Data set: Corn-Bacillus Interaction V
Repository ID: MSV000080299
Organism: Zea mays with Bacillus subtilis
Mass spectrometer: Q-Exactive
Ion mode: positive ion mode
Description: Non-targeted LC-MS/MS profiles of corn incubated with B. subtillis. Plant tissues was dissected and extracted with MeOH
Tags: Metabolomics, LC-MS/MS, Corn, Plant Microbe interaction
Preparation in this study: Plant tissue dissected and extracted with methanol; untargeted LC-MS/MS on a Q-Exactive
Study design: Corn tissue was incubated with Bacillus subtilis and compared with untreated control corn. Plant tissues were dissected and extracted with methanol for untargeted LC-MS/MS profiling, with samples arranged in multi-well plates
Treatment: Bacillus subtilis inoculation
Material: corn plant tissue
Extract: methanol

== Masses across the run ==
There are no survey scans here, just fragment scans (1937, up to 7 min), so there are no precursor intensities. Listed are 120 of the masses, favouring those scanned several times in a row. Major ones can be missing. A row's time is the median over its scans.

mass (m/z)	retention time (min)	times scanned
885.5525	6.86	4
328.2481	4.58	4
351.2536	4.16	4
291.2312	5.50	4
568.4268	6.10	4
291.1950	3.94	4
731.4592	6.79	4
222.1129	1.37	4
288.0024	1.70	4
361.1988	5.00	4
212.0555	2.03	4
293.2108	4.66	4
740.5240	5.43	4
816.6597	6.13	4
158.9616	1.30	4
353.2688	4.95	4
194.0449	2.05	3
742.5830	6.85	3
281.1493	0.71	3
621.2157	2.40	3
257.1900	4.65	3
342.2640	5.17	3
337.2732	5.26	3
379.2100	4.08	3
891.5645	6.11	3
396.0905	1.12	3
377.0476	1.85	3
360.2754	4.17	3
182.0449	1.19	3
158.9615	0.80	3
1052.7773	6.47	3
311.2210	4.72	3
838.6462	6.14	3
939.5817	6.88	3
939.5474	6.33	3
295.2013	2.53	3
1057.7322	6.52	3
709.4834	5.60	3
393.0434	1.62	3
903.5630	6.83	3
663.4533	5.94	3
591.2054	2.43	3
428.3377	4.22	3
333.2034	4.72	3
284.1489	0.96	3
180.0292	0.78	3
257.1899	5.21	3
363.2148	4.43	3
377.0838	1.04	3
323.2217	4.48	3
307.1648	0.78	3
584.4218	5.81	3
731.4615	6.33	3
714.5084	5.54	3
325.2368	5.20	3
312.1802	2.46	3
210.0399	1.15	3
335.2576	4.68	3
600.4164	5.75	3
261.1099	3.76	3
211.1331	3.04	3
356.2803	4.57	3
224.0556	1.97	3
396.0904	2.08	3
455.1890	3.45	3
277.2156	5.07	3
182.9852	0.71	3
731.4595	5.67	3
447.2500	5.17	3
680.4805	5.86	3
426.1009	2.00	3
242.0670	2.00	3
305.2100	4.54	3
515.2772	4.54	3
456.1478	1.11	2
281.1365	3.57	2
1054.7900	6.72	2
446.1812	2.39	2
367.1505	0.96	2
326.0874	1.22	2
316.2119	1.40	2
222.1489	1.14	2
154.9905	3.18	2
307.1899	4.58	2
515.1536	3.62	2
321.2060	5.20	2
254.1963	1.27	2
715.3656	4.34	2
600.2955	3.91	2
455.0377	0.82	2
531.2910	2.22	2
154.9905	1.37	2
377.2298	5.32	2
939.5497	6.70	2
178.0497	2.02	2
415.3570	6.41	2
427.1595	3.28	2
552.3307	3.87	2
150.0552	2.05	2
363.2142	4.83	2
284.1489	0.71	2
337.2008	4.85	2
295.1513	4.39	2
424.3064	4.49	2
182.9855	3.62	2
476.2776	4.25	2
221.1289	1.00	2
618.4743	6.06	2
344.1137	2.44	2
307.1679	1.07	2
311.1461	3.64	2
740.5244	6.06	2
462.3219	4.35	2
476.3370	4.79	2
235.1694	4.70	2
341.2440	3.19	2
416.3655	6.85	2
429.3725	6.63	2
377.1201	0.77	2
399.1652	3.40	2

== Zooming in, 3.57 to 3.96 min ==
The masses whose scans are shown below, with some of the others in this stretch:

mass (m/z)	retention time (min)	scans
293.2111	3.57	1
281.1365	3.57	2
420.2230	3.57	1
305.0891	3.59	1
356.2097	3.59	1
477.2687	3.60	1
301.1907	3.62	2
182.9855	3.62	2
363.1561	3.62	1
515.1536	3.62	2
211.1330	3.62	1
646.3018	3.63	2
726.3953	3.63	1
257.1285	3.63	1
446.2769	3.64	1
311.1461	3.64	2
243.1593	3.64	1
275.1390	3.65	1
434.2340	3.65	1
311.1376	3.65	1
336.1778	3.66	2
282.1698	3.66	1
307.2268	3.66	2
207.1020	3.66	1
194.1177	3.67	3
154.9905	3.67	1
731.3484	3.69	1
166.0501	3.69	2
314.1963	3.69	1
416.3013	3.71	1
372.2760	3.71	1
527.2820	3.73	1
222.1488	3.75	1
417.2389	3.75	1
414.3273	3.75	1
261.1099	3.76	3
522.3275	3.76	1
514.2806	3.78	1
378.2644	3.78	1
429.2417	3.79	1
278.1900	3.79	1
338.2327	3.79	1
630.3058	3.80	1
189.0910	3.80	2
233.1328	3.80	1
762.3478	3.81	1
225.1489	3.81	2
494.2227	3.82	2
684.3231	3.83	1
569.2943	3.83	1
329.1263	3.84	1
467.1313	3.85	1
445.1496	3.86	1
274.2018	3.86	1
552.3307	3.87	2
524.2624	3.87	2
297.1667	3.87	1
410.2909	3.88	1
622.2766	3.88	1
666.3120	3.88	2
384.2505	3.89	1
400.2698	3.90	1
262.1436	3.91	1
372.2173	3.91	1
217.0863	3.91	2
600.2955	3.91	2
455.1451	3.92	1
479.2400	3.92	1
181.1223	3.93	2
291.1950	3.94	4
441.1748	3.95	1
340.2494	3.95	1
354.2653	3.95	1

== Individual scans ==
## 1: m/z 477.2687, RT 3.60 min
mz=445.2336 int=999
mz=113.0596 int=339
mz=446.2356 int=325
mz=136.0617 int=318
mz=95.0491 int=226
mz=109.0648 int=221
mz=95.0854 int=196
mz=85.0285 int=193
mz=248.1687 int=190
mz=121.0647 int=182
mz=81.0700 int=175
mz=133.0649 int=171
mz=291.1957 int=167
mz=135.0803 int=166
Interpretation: Low-mass fragments fit 95.0854 C7H11+, 85.0285 C4H5O2+, 81.0700 C6H9+. No confident formula. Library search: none.

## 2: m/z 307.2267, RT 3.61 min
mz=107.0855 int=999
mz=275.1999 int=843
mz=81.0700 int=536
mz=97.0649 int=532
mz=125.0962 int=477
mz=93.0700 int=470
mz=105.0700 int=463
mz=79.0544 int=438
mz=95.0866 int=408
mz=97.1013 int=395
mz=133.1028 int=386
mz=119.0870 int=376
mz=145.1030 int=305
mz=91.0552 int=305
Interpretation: The ion is C19H31O3+. Estimated probability 1.00.
Peak assignments:
- 275.1999: C18H27O2+
- 125.0962: C8H13O+
- 107.0855: C8H11+
- 105.0700: C8H9+
- 97.1013: C7H13+
- 97.0649: C6H9O+
- 95.0866: C7H11+
- 93.0700: C7H9+
- 91.0552: C7H7+
- 81.0700: C6H9+
- 79.0544: C6H7+

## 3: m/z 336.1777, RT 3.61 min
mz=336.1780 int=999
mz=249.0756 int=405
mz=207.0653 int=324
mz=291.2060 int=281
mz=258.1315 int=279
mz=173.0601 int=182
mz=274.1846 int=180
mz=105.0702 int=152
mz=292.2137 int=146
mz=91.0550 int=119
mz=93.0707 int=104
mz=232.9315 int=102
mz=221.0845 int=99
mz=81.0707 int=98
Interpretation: Ion formula probably C18H26NO5+. A better scan would help confirm this. Estimated probability 0.78.
Peak assignments:
- 336.1780: precursor
- 249.0756: C13H13O5+
- 221.0845: C15H11NO+•
- 207.0653: C11H11O4+
- 173.0601: C11H9O2+
- 105.0702: C8H9+
- 93.0707: C7H9+
- 91.0550: C7H7+
- 81.0707: C6H9+

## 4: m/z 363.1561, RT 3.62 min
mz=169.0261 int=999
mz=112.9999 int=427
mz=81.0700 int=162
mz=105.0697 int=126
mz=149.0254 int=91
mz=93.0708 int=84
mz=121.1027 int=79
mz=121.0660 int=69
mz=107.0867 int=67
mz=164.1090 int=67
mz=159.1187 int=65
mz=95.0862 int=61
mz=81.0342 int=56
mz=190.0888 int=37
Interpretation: Low-mass fragments fit 121.0660 C8H9O+, 107.0867 C8H11+, 105.0697 C8H9+, 95.0862 C7H11+, 93.0708 C7H9+, 81.0700 C6H9+, 81.0342 C5H5O+. No confident formula. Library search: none.

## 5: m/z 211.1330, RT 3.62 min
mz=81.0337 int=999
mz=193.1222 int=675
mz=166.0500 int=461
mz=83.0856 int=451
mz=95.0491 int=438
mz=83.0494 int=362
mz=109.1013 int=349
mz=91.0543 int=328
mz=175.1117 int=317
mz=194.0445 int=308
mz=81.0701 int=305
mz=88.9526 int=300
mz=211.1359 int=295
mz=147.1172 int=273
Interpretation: The ion is C12H19O3+. Estimated probability 1.00.
Peak assignments:
- 193.1222: C12H17O2+
- 175.1117: C12H15O+
- 147.1172: C11H15+
- 109.1013: C8H13+
- 95.0491: C6H7O+
- 91.0543: C7H7+
- 83.0856: C6H11+
- 83.0494: C5H7O+
- 81.0701: C6H9+
- 81.0337: C5H5O+
Possible structures for C12H18O3 [M+H]+ (probability):
- 28% 2-furan-octanoic acid, O=C(O)CCCCCCCc1ccco1
- 72% not listed

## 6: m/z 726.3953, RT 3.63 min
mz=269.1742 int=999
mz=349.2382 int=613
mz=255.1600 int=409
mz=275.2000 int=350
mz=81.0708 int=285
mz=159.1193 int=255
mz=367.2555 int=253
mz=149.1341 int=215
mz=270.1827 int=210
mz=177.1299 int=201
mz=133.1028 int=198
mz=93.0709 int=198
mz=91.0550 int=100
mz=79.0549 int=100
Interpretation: Ion formula probably C33H60NO16+. Estimated probability 0.59.
Peak assignments:
- 349.2382: C21H33O4+
- 275.2000: C18H27O2+
- 269.1742: C15H25O4+
- 255.1600: C14H23O4+
- 93.0709: C7H9+
- 91.0550: C7H7+
- 81.0708: C6H9+
- 79.0549: C6H7+

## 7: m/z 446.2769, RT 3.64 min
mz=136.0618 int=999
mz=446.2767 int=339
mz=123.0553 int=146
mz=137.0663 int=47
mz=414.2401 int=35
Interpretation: No confident formula. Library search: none.

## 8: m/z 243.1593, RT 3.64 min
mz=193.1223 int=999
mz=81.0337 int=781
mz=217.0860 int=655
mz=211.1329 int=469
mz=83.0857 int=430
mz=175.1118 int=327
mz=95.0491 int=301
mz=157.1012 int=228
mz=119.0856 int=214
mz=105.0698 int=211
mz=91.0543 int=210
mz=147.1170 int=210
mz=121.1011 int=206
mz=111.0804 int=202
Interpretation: Likely formula C13H22O4 ([M+H]+, ion C13H23O4+). Estimated probability 0.95.
Peak assignments:
- 211.1329: C12H19O3+
- 193.1223: C12H17O2+
- 175.1118: C12H15O+
- 157.1012: C12H13+
- 147.1170: C11H15+
- 121.1011: C9H13+
- 119.0856: C9H11+
- 111.0804: C7H11O+
- 105.0698: C8H9+
- 95.0491: C6H7O+
- 91.0543: C7H7+
- 83.0857: C6H11+
- 81.0337: C5H5O+

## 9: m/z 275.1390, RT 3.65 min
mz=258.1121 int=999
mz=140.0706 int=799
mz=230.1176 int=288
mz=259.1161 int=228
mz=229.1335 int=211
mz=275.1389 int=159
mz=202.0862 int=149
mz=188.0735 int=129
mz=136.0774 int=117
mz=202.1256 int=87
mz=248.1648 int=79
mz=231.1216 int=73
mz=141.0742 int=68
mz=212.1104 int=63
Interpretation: The ion is C15H19N2O3+. Estimated probability 0.98.
Peak assignments:
- 275.1389: precursor
- 258.1121: C15H16NO3+
- 230.1176: C14H16NO2+
- 229.1335: C14H17N2O+
- 202.0862: C12H12NO2+
- 140.0706: C7H10NO2+

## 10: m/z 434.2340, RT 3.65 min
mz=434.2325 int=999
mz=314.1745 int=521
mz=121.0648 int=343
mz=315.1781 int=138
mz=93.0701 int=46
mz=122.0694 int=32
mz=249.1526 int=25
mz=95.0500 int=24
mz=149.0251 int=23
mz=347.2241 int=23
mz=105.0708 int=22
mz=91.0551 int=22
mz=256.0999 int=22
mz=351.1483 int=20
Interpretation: Low-mass fragments fit 93.0701 C7H9+. Tentative formulas, best first: C24H36NO4S+ 0.13. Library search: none.

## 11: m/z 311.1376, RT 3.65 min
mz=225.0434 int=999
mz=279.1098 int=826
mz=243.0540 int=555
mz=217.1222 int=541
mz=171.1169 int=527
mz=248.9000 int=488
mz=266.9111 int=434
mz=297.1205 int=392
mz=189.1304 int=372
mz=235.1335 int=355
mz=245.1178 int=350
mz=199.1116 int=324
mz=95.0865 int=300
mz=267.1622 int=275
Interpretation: Ion formula probably C16H20N2NaO3+. This ion alone may not settle the call. Estimated probability 0.73.
Peak assignments:
- 297.1205: C15H18N2NaO3+
- 279.1098: C15H16N2NaO2+
- 245.1178: C15H17O3+
- 235.1335: C14H19O3+
- 217.1222: C14H17O2+
- 199.1116: C14H15O+
- 171.1169: C13H15+
- 95.0865: C7H11+

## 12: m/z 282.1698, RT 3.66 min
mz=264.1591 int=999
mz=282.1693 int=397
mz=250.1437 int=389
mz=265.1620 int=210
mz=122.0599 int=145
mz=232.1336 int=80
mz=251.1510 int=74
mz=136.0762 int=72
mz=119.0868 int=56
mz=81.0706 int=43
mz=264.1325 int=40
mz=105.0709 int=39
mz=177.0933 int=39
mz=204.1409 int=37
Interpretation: The ion is C15H24NO4+. Estimated probability 0.94.
Peak assignments:
- 282.1693: precursor
- 264.1591: C15H22NO3+
- 250.1437: C14H20NO3+
- 232.1336: C14H18NO2+
- 136.0762: C8H10NO+
- 122.0599: C7H8NO+
- 119.0868: C9H11+
- 81.0706: C6H9+

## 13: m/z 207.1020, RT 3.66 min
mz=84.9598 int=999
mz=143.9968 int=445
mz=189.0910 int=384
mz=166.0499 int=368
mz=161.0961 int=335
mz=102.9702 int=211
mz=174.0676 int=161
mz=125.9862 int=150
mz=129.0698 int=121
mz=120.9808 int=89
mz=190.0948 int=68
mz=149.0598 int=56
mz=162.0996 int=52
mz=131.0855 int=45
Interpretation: Ion formula probably C12H15O3+. Some main peaks are unassigned, so the spectrum may be mixed.

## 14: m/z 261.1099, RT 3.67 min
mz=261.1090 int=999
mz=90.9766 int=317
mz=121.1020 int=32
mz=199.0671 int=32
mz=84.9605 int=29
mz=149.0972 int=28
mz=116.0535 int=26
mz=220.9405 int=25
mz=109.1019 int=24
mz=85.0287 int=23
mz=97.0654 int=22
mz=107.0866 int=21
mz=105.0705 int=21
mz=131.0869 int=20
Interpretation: Ion formula probably C13H18NaO4+. A better scan would help confirm this.

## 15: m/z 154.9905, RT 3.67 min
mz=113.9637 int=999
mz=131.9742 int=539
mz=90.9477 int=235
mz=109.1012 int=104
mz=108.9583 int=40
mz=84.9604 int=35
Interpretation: Likely iron adduct ion: FeC4H7N2O+. Estimated probability 0.92.

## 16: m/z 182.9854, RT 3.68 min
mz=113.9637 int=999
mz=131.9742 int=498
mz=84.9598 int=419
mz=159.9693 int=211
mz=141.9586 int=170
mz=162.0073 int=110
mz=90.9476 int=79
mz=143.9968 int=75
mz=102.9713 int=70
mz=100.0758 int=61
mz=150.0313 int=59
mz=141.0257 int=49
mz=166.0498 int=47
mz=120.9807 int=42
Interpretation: Reads as inorganic or metal-containing ion. Estimated probability 0.80.

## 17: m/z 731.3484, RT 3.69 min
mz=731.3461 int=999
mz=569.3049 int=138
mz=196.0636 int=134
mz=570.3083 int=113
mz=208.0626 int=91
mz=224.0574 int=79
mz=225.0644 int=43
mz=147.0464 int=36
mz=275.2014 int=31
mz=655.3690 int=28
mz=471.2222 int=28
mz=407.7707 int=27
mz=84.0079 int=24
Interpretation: Ion formula probably C33H56NaO16+. This ion alone may not settle the call.

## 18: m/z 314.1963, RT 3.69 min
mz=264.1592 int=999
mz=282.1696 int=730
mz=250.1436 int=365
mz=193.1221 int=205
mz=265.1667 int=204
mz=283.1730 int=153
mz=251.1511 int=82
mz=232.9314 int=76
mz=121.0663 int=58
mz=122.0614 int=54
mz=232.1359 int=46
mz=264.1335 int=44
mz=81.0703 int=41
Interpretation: Ion formula probably C16H28NO5+. Estimated probability 0.51.
Peak assignments:
- 282.1696: C15H24NO4+
- 265.1667: C15H23NO3+•
- 264.1592: C15H22NO3+
- 250.1436: C14H20NO3+
- 193.1221: C12H17O2+
- 81.0703: C6H9+

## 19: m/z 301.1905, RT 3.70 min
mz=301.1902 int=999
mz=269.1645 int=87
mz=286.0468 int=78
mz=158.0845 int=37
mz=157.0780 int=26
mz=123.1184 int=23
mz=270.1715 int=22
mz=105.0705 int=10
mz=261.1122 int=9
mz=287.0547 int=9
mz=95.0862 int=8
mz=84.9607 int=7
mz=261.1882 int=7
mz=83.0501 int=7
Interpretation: Likely formula C18H24N2O2 ([M+H]+, ion C18H25N2O2+). A better scan would help confirm this. Estimated probability 0.76.
Peak assignments:
- 301.1902: precursor
- 270.1715: C17H22N2O+•
- 269.1645: C17H21N2O+
- 158.0845: C10H10N2+•
- 105.0705: C8H9+
- 95.0862: C7H11+
- 83.0501: C5H7O+

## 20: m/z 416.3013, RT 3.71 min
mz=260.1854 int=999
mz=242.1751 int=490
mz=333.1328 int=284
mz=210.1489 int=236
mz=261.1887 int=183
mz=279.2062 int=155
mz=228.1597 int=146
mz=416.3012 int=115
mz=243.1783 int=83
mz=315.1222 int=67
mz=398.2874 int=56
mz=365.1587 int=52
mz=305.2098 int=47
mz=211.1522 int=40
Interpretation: Tentative formulas, best first: C22H42NO6+ 0.86. The first would be C22H41NO6 as [M+H]+. Assuming C22H42NO6+: assigned ions: 398.2874 C22H40NO5+, 305.2098 C19H29O3+, 260.1854 C13H26NO4+, 242.1751 C13H24NO3+, 228.1597 C12H22NO3+, 210.1489 C12H20NO2+. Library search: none.

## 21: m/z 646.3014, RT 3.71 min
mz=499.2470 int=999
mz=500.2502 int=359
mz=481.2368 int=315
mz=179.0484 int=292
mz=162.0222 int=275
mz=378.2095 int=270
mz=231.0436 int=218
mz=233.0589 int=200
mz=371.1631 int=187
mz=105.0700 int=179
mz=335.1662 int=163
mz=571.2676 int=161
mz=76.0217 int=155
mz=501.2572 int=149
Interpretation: Neutral losses: C2H5NO2 to 571.2676. Low-mass fragments fit 105.0700 C8H9+. Tentative formulas, best first: C32H49NNaO9S+ 0.11. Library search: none.

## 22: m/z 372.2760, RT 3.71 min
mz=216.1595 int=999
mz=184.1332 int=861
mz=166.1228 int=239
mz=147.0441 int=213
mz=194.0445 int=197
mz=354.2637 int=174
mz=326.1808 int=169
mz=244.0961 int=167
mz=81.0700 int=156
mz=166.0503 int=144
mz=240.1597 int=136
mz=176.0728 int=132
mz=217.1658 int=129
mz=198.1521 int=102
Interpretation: Ion formula probably C20H38NO5+. A better scan would help confirm this. Estimated probability 0.68.
Peak assignments:
- 354.2637: C20H36NO4+
- 240.1597: C13H22NO3+
- 216.1595: C11H22NO3+
- 184.1332: C10H18NO2+
- 166.1228: C10H16NO+
- 166.0503: C8H8NO3+
- 147.0441: C9H7O2+
- 81.0700: C6H9+

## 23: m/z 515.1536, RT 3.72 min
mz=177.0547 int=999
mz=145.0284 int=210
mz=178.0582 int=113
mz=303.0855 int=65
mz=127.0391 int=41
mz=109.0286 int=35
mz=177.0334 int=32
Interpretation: Likely formula C26H26O11 ([M+H]+, ion C26H27O11+). Estimated probability 0.71. Likely class: Cinnamic acids and derivatives.
Peak assignments:
- 303.0855: C16H15O6+
- 177.0547: C10H9O3+
- 145.0284: C9H5O2+
- 127.0391: C6H7O3+
Possible structures for C26H28O12 [M+H-H2O]+ (probability):
- 9% COc1cc(C=CC(=O)OC2C(O)C(O)C(O)C(OC(=O)C=Cc3ccc(O)c(OC)c3)C2O)ccc1O
- 6% COc1cc(C=CC(=O)OC2C(O)C(O)C(OC(=O)C=Cc3ccc(O)c(OC)c3)C(O)C2O)ccc1O
- 85% not listed

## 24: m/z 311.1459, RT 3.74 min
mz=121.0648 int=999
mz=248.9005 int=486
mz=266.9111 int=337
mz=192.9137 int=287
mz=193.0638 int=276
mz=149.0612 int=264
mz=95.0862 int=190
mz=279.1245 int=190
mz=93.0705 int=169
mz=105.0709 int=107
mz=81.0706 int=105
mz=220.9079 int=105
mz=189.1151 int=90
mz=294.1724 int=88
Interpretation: Low-mass fragments fit 105.0709 C8H9+, 95.0862 C7H11+, 93.0705 C7H9+, 81.0706 C6H9+. No confident formula. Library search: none.

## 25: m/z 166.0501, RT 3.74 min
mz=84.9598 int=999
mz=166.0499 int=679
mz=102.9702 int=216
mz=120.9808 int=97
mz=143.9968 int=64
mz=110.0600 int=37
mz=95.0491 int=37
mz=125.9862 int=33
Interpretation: Likely calcium adduct ion: CaC2H12N3O3+. Estimated probability 0.59.

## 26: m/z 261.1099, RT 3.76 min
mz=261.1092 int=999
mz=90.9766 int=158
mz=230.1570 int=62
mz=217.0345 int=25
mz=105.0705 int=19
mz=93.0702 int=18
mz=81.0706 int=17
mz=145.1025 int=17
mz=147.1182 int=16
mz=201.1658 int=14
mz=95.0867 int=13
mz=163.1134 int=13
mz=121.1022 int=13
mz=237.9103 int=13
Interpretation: Ion formula probably C13H18NaO4+. This ion alone may not settle the call.

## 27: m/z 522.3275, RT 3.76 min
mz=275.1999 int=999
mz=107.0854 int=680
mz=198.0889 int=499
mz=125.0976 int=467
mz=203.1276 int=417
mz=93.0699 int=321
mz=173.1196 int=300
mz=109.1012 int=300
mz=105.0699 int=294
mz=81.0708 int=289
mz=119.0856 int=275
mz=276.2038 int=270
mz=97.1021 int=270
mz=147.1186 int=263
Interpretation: The ion is C25H48NO10+. Estimated probability 0.93.
Peak assignments:
- 275.1999: C18H27O2+
- 203.1276: C10H19O4+
- 198.0889: C10H14O4+•
- 173.1196: C12H15N+•
- 119.0856: C9H11+
- 109.1012: C8H13+
- 107.0854: C8H11+
- 105.0699: C8H9+
- 97.1021: C7H13+
- 93.0699: C7H9+
- 81.0708: C6H9+

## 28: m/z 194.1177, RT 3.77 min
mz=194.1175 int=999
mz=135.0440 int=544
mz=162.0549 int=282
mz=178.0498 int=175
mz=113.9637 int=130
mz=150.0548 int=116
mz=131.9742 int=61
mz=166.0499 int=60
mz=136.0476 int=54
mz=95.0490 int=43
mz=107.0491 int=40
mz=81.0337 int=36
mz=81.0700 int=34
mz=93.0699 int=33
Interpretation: Likely formula C11H15NO2 ([M+H]+, ion C11H16NO2+).

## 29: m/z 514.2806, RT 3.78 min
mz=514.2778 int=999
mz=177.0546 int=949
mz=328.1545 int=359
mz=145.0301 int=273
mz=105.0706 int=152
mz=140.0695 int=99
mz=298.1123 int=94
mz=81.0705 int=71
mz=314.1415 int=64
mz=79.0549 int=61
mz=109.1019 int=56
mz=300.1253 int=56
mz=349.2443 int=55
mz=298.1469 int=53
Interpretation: Ion formula probably C29H40NO7+. Estimated probability 0.57.
Peak assignments:
- 514.2778: precursor
- 328.1545: C19H22NO4+
- 300.1253: C17H18NO4+
- 177.0546: C10H9O3+
- 140.0695: C7H10NO2+
- 109.1019: C8H13+
- 105.0706: C8H9+
- 81.0705: C6H9+
- 79.0549: C6H7+

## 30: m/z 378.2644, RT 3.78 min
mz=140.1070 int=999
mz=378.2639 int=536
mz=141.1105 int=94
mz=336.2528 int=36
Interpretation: The ion is C22H36NO4+. Estimated probability 0.99.
Peak assignments:
- 378.2639: precursor
- 140.1070: C8H14NO+

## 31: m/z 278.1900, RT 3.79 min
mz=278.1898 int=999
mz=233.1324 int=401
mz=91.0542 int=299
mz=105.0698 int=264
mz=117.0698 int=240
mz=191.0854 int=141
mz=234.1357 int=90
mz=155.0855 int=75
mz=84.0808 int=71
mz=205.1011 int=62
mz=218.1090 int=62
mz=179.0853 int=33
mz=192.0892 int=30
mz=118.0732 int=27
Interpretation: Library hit: Amitriptyline; C20H23N; [M+H]+; CN(C)CCC=C1c2ccccc2CCc2ccccc21. (Benzenoids / Dibenzocycloheptenes).
Peak assignments:
- 278.1898: precursor
- 233.1324: C18H17+
- 218.1090: C17H14+•
- 205.1011: C16H13+ (piece *C=C1c2ccccc2CCc2ccccc21)
- 191.0854: C15H11+
- 179.0853: C14H11+
- 155.0855: C12H11+
- 117.0698: C9H9+
- 105.0698: C8H9+
- 91.0542: C7H7+ benzyl/tropylium
- 84.0808: C5H10N+

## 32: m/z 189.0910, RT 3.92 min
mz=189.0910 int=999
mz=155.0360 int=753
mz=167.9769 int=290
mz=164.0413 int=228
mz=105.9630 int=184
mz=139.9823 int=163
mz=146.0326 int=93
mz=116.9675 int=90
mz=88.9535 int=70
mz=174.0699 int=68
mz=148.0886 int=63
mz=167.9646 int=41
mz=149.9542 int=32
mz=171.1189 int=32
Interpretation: The ion is C12H13O2+. May be an in-source fragment. Some main peaks are unassigned, so the spectrum may be mixed.

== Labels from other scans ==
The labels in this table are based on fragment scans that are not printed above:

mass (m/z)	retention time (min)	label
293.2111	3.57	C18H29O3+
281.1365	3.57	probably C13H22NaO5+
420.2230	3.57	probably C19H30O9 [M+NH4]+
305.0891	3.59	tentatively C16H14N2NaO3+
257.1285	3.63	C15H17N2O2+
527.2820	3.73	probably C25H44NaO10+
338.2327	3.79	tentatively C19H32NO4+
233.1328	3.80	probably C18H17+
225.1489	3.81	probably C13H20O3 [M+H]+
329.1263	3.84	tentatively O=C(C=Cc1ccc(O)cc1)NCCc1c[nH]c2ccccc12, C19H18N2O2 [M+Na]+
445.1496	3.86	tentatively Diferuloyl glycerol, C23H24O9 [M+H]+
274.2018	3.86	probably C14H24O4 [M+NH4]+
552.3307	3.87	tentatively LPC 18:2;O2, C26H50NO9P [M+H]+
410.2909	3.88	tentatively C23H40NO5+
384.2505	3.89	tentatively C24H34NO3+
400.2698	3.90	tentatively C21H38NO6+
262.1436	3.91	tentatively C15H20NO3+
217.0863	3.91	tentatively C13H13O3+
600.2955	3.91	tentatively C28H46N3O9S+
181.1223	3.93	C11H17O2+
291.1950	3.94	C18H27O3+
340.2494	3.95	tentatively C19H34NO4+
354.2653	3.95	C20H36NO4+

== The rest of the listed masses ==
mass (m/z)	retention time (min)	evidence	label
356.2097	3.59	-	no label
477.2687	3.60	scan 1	no label
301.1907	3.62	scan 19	probably C18H24N2O2 [M+H]+
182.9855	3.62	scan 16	probably an inorganic or metal-containing ion
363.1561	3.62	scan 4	no label
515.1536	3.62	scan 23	probably C26H26O11 [M+H]+
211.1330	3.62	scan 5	C12H19O3+
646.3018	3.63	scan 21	no label
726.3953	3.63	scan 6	tentatively C33H60NO16+
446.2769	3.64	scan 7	no label
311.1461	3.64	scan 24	no label
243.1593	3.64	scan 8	probably C13H22O4 [M+H]+
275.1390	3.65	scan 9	C15H19N2O3+
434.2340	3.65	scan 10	no label
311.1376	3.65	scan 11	tentatively C16H20N2NaO3+
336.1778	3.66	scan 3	tentatively C18H26NO5+
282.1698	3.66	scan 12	C15H24NO4+
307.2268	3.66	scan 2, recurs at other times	C19H31O3+ (perhaps background, or a peak's tail)
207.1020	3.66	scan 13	tentatively C12H15O3+ (the spectrum may be mixed)
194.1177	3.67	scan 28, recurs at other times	probably C11H15NO2 [M+H]+ (perhaps background, or a peak's tail)
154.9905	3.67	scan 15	probably an iron adduct ion
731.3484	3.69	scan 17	tentatively C33H56NaO16+
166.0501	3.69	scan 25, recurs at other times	probably a calcium adduct ion (perhaps background, or a peak's tail)
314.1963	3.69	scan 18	tentatively C16H28NO5+
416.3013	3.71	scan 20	no label
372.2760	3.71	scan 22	tentatively C20H38NO5+
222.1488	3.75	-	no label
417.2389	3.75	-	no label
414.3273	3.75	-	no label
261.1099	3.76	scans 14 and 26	tentatively C13H18NaO4+
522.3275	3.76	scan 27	C25H48NO10+
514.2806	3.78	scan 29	tentatively C29H40NO7+
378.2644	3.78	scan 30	C22H36NO4+
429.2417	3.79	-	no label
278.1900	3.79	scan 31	putatively Amitriptyline, C20H23N [M+H]+
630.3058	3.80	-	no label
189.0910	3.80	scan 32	probably C12H13O2+ (the spectrum may be mixed)
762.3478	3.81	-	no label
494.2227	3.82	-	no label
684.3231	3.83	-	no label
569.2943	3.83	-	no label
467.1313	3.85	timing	probably [M+Na]+ of the molecule that gives 445.1496 (tentatively Diferuloyl glycerol)
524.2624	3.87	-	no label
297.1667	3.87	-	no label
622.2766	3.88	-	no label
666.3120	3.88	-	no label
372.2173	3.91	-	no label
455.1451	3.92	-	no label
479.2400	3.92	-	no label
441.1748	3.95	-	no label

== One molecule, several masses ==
- At 3.86 min, 2 masses probably come from one molecule, tentatively Diferuloyl glycerol (C23H24O9): 445.1496 [M+H]+ and 467.1313 [M+Na]+.